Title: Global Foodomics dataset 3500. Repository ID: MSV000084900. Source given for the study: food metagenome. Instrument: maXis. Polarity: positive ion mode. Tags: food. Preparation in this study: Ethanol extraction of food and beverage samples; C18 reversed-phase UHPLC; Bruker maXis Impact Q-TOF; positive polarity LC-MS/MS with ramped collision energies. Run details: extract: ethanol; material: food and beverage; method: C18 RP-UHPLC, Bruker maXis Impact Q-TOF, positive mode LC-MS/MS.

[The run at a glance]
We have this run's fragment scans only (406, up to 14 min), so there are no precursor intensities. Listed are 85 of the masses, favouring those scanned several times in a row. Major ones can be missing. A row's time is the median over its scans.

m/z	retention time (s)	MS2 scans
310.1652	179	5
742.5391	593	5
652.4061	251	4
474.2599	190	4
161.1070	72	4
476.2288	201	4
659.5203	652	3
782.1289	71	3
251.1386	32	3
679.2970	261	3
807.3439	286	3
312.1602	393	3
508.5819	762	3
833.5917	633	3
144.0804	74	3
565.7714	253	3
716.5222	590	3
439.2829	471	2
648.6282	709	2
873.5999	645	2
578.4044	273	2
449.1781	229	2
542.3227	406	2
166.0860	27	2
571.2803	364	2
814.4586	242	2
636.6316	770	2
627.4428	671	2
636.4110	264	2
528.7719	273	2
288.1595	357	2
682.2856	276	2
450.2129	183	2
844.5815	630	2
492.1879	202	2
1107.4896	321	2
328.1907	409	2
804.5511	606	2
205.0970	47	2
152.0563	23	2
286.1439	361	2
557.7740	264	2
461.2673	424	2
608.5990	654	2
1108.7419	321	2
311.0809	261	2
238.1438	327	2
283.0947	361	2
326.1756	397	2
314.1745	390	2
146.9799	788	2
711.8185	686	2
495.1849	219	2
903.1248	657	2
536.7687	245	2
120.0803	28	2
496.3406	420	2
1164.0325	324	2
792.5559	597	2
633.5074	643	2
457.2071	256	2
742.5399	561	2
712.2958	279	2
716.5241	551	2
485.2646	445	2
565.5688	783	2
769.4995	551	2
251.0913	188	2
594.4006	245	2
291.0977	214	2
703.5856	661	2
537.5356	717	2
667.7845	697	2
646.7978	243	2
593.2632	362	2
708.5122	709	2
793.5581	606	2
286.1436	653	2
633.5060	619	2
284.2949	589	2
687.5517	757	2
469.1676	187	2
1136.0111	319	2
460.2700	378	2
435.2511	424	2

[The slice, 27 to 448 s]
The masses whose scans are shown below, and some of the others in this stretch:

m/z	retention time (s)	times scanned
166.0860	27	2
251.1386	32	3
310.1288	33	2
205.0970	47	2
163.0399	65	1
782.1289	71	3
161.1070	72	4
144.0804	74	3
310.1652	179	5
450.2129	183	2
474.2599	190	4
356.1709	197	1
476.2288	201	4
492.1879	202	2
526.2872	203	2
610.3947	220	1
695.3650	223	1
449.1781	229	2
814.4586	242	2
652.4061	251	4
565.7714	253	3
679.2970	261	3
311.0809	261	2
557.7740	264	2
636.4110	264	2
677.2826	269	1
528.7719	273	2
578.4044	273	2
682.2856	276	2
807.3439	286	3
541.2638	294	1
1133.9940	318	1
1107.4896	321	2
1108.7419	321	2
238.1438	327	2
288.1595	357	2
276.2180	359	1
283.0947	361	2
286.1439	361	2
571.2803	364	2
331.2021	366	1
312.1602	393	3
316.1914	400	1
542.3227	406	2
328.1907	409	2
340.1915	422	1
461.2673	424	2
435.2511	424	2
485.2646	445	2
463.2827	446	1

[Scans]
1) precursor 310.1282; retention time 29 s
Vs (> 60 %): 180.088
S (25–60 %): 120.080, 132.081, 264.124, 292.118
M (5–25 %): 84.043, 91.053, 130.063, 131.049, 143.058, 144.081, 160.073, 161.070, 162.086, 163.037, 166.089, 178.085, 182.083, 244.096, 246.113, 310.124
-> Likely formula C15H19NO6 ([M+H]+, ion C15H20NO6+).

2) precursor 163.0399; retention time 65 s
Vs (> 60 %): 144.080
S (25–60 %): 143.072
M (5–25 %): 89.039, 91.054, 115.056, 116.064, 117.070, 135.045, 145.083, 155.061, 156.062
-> Mass differences fit CO to 135.045. Small ions: 91.054 C7H7+, 89.039 C7H5+. No confident formula. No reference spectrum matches.

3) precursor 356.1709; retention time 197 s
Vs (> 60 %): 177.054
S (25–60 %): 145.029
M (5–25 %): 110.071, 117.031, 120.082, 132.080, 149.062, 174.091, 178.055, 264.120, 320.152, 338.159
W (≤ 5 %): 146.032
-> Ion formula C17H26NO7+; adduct and structure open. This scan alone may not settle the call. Estimated probability 0.97.
Peaks:
- 132.080 C9H10N+
- 145.029 C9H5O2+
- 174.091 C11H12NO+
- 177.054 C10H9O3+
- 338.159 C17H24NO6+ loss of H2O

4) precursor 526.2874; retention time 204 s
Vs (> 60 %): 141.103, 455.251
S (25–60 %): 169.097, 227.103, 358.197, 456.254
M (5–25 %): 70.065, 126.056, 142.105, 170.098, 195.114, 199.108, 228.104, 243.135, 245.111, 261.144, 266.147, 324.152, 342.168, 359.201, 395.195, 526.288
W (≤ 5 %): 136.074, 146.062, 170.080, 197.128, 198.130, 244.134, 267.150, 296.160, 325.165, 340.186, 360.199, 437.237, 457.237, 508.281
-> Small ions: 169.097 C8H13N2O2+, 141.103 C7H13N2O+, 70.065 C4H8N+. Commonly read as 70.065 (proline immonium), though other structures fit. No confident formula. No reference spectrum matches.

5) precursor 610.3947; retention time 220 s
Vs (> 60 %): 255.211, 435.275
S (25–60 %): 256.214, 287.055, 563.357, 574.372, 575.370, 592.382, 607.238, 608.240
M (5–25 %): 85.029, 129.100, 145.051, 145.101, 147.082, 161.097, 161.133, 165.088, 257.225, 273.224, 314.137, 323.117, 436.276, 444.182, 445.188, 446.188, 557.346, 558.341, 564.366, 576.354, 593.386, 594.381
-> Tentative composition C33H56NO9+. Estimated probability 0.56.
Peaks:
- 145.101 C11H13+
- 255.211 C19H27+
- 257.225 C19H29+
- 287.055 C15H11O6+
- 314.137 C18H20NO4+
- 435.275 C25H39O6+
- 557.346 C33H49O7+ loss of 2 H2O + NH3
- 558.341 C32H48NO7+
- 563.357 C32H51O8+ loss of CH5NO
- 564.366 C32H52O8+•
- 574.372 C33H52NO7+ loss of 2 H2O
- 576.354 C32H50NO8+
- 592.382 C33H54NO8+ loss of H2O

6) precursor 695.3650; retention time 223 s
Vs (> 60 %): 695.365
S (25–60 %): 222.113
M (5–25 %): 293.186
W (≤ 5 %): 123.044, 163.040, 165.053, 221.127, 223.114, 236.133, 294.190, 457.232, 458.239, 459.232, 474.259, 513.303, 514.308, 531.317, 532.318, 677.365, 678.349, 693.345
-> Likely formula C37H50N4O9 ([M+H]+, ion C37H51N4O9+).

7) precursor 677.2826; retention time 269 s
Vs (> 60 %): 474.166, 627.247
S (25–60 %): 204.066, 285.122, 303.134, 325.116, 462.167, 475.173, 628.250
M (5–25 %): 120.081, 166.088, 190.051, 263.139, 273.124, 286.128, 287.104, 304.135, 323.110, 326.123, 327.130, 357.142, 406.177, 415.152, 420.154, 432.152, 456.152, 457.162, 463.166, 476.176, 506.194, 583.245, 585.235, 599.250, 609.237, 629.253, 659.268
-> Likely formula C35H40N4O10 ([M+H]+, ion C35H41N4O10+). Estimated probability 0.99. Likely class: Tetrapyrroles and derivatives.
Possible structures for C35H40N4O10 [M+H]+ (probability):
- 11% Ep-PxB-3, COC(=O)C1C(=O)c2c([nH]c(Cc3[nH]c(C=O)c(C)c3CCO)c2C)C1c1[nH]c(C=C2NC(=O)C(C(O)CO)=C2C)c(C)c1CCC(=O)O (in silico)
- 89% other
Peaks:
- 120.081 C8H10N+
- 263.139 C14H19N2O3+
- 273.124 C15H17N2O3+
- 285.122 C16H17N2O3+
- 287.104 C18H13N3O+•
- 303.134 C16H19N2O4+
- 325.116 C15H19NO7+•
- 326.123 C15H20NO7+
- 327.130 C13H19N4O6+
- 357.142 C19H21N2O5+
- 415.152 C26H23O5+
- 420.154 C23H22N3O5+
- 432.152 C21H24N2O8+•
- 462.167 C27H26O7+•
- 474.166 C26H24N3O6+
- 475.173 C28H27O7+
- 506.194 C32H28NO5+
- 583.245 C34H35N2O7+ loss of CH6N2O3
- 585.235 C32H33N4O7+ loss of C3H8O3
- 599.250 C33H35N4O7+ loss of C2H6O3
- 628.250 C34H36N4O8+•
- 659.268 C35H39N4O9+ loss of H2O

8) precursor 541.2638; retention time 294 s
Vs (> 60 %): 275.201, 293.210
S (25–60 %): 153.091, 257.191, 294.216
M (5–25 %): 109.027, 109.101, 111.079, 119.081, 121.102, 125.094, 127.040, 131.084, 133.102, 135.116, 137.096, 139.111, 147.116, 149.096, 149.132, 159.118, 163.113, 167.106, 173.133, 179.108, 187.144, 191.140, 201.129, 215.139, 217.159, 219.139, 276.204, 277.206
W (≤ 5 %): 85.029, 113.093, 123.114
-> Ion formula C27H41O11+; adduct and structure open. Estimated probability 0.98.
Peaks:
- 85.029 C4H5O2+
- 109.101 C8H13+
- 121.102 C9H13+
- 135.116 C10H15+
- 137.096 C9H13O+
- 139.111 C9H15O+
- 147.116 C11H15+
- 149.096 C10H13O+
- 149.132 C11H17+
- 153.091 C9H13O2+
- 167.106 C10H15O2+
- 217.159 C15H21O+
- 257.191 C18H25O+
- 275.201 C18H27O2+
- 293.210 C18H29O3+

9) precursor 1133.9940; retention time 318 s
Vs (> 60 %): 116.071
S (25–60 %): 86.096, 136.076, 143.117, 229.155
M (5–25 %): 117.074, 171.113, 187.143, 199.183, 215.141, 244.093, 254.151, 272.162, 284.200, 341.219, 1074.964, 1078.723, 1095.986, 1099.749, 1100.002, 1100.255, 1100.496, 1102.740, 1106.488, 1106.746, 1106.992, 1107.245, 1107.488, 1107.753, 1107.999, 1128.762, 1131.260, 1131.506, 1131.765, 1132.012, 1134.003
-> Small ions: 171.113 C8H15N2O2+, 136.076 C8H10NO+, 116.071 C5H10NO2+, 86.096 C5H12N+. Commonly read as 136.076 (tyrosine immonium), 86.096 (leucine or isoleucine immonium), though other structures fit. No confident formula. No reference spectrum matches.

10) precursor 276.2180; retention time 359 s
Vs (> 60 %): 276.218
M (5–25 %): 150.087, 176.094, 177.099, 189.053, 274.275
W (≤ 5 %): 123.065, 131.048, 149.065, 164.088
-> Tentative composition C15H26N5+.

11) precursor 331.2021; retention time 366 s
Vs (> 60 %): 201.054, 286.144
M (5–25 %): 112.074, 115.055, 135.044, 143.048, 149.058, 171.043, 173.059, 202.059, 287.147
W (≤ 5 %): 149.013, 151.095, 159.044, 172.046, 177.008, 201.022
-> Likely formula C19H26N2O3 ([M+H]+, ion C19H27N2O3+). Estimated probability 0.99. Likely class: Benzodioxoles.
Peaks:
- 115.055 C9H7+
- 135.044 C8H7O2+
- 171.043 C11H7O2+
- 173.059 C11H9O2+
- 201.054 C12H9O3+
- 286.144 C17H20NO3+ loss of C2H7N

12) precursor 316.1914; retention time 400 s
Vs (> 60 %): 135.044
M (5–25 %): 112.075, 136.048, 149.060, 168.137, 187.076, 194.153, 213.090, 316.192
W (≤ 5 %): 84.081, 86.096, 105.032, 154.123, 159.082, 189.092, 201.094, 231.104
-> [M+H]+ of C19H25NO3. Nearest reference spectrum piperettine, O=C(CCCCC=Cc1ccc2c(c1)OCO2)N1CCCCC1; the fit is partial, so an isomer is as likely. Class: Organoheterocyclic compounds > Benzodioxoles.
Peaks:
- 112.075 C6H10NO+
- 135.044 C8H7O2+
- 187.076 C12H11O2+
- 189.092 C12H13O2+
- 194.153 C12H20NO+
- 316.192 precursor

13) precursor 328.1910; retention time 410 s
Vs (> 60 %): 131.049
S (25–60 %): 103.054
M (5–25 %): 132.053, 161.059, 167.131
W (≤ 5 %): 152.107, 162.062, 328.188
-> Ion formula C20H26NO3+; adduct and structure open. Estimated probability 1.00. Likely class: Benzodioxoles.
Peaks:
- 103.054 C8H7+
- 131.049 C9H7O+
- 161.059 C10H9O2+
- 328.188 precursor

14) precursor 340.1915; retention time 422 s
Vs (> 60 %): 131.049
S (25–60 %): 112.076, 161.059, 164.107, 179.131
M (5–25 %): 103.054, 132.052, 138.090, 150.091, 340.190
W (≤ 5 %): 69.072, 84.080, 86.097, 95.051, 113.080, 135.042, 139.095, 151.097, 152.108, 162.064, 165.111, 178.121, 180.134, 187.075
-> Ion formula C21H26NO3+; adduct and structure open. Estimated probability 0.99. Likely class: Benzodioxoles.
Peaks:
- 103.054 C8H7+
- 112.076 C6H10NO+
- 131.049 C9H7O+
- 138.090 C8H12NO+
- 150.091 C9H12NO+
- 161.059 C10H9O2+
- 164.107 C10H14NO+
- 179.131 C11H17NO+•
- 340.190 precursor

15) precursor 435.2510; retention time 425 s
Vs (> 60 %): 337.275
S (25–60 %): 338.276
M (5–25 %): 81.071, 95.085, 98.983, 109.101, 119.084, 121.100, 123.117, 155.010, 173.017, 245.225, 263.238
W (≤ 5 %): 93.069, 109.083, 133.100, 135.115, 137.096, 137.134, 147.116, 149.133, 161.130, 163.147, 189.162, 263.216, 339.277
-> A weak lead: LPA 18:2, C21H39O7P, [M+H]+. Estimated probability 0.58.
Peaks:
- 81.071 C6H9+
- 95.085 C7H11+
- 109.101 C8H13+
- 121.100 C9H13+
- 123.117 C9H15+
- 155.010 C3H8O5P+
- 245.225 C18H29+
- 337.275 C21H37O3+ loss of H3PO4

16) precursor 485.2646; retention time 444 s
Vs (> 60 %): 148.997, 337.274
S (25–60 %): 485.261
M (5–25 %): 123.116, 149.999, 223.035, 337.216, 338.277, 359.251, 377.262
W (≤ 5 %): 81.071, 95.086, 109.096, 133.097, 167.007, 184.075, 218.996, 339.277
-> Tentatively CCCCCC=CCC=CCCCCCCCC(=O)OCC(O)COP(=O)(O)OCC or a related isomer (C23H43O7P, [M+Na]+). Estimated probability 0.52. Likely class: Glycerophospholipids.
Possible structures for C23H43O7P [M+Na]+ (probability):
- 35% CCCCCC=CCC=CCCCCCCCC(=O)OCC(O)COP(=O)(O)OCC
- 7% CCCCCC=CCC=CCCCCCCCC(=O)OCC(O)COP(=O)(OC)OC (in silico)
- 58% other
Peaks:
- 95.086 C7H11+
- 123.116 C9H15+
- 148.997 C2H7NaO4P+
- 337.274 C21H37O3+
- 485.261 precursor

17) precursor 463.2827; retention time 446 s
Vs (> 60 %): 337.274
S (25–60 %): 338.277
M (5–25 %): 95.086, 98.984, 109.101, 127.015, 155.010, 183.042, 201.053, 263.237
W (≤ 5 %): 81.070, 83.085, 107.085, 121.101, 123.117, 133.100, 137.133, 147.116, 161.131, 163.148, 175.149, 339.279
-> Appears at about the same time as scan 16, and the two masses fit one molecule, C23H43O7P, as [M+Na]+ there and [M+H]+ here. Tentatively CCCCCC=CCC=CCCCCCCCC(=O)OCC(O)COP(=O)(O)OCC or a related isomer (C23H43O7P, [M+H]+). Estimated probability 0.53. Likely class: Glycerophospholipids.
Possible structures for C23H43O7P [M+H]+ (probability):
- 41% CCCCCC=CCC=CCCCCCCCC(=O)OCC(O)COP(=O)(O)OCC
- 5% CCCCCC=CCC=CCCCCCCCC(=O)OC(CO)COP(=O)(O)OCC (in silico)
- 54% other
Peaks:
- 95.086 C7H11+
- 98.984 H4O4P+
- 109.101 C8H13+
- 127.015 C2H8O4P+
- 155.010 C3H8O5P+
- 183.042 C5H12O5P+
- 263.237 C18H31O+
- 337.274 C21H37O3+

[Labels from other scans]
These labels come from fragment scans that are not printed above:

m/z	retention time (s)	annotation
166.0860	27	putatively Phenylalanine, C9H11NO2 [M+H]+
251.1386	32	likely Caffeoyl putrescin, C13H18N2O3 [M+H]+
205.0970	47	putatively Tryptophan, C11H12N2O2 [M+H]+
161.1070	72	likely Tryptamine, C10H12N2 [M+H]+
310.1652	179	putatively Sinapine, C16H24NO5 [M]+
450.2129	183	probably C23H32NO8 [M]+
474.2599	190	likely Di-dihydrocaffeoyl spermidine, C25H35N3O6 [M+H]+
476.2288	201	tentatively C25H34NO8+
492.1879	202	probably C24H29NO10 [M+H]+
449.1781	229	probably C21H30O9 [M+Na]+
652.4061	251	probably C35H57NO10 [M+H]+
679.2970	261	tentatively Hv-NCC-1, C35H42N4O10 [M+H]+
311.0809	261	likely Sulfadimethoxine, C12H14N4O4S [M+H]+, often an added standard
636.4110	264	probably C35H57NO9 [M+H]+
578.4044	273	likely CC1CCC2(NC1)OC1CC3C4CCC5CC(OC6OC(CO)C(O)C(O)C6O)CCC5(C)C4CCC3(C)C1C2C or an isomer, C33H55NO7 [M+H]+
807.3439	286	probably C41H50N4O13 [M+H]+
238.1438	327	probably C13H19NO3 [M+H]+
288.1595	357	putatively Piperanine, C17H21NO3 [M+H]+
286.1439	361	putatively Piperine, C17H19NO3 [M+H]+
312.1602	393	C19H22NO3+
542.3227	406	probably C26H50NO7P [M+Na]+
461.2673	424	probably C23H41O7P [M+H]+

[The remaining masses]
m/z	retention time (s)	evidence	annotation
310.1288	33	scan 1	probably C15H19NO6 [M+H]+
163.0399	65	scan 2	unlabelled
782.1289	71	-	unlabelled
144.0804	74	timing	probably [M+H-NH3]+ of the molecule that gives 161.1070 (likely Tryptamine)
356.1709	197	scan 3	probably C17H26NO7+
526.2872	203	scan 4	unlabelled
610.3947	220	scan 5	tentatively C33H56NO9+
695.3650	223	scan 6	probably C37H50N4O9 [M+H]+
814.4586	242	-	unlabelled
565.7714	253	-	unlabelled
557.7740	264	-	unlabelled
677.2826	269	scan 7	probably C35H40N4O10 [M+H]+
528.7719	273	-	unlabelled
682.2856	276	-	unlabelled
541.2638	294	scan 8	C27H41O11+
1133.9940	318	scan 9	unlabelled
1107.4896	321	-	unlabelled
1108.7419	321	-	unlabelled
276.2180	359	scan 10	tentatively C15H26N5+
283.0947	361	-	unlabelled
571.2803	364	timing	probably [2M+H]+ of the molecule that gives 286.1439 (putatively Piperine)
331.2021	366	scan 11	probably C19H26N2O3 [M+H]+
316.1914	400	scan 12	tentatively piperettine or an isomer, C19H25NO3 [M+H]+
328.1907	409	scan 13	C20H26NO3+
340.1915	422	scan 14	C21H26NO3+
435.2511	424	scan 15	tentatively LPA 18:2, C21H39O7P [M+H]+
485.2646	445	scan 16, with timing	probably [M+Na]+ of the molecule that gives 463.2827 (tentatively CCCCCC=CCC=CCCCCCCCC(=O)OCC(O)COP(=O)(O)OCC or an isomer)
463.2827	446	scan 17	tentatively CCCCCC=CCC=CCCCCCCCC(=O)OCC(O)COP(=O)(O)OCC or an isomer, C23H43O7P [M+H]+

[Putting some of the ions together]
- At 72 s, 2 masses probably come from one molecule, likely Tryptamine (C10H12N2): 161.1070 [M+H]+ and 144.0804 [M+H-NH3]+.
- At 361 s, 2 masses probably come from one molecule, putatively Piperine (C17H19NO3): 286.1439 [M+H]+ and 571.2803 [2M+H]+.
- At 446 s, 2 masses probably come from one molecule, tentatively CCCCCC=CCC=CCCCCCCCC(=O)OCC(O)COP(=O)(O)OCC or an isomer (C23H43O7P): 463.2827 [M+H]+ and 485.2646 [M+Na]+.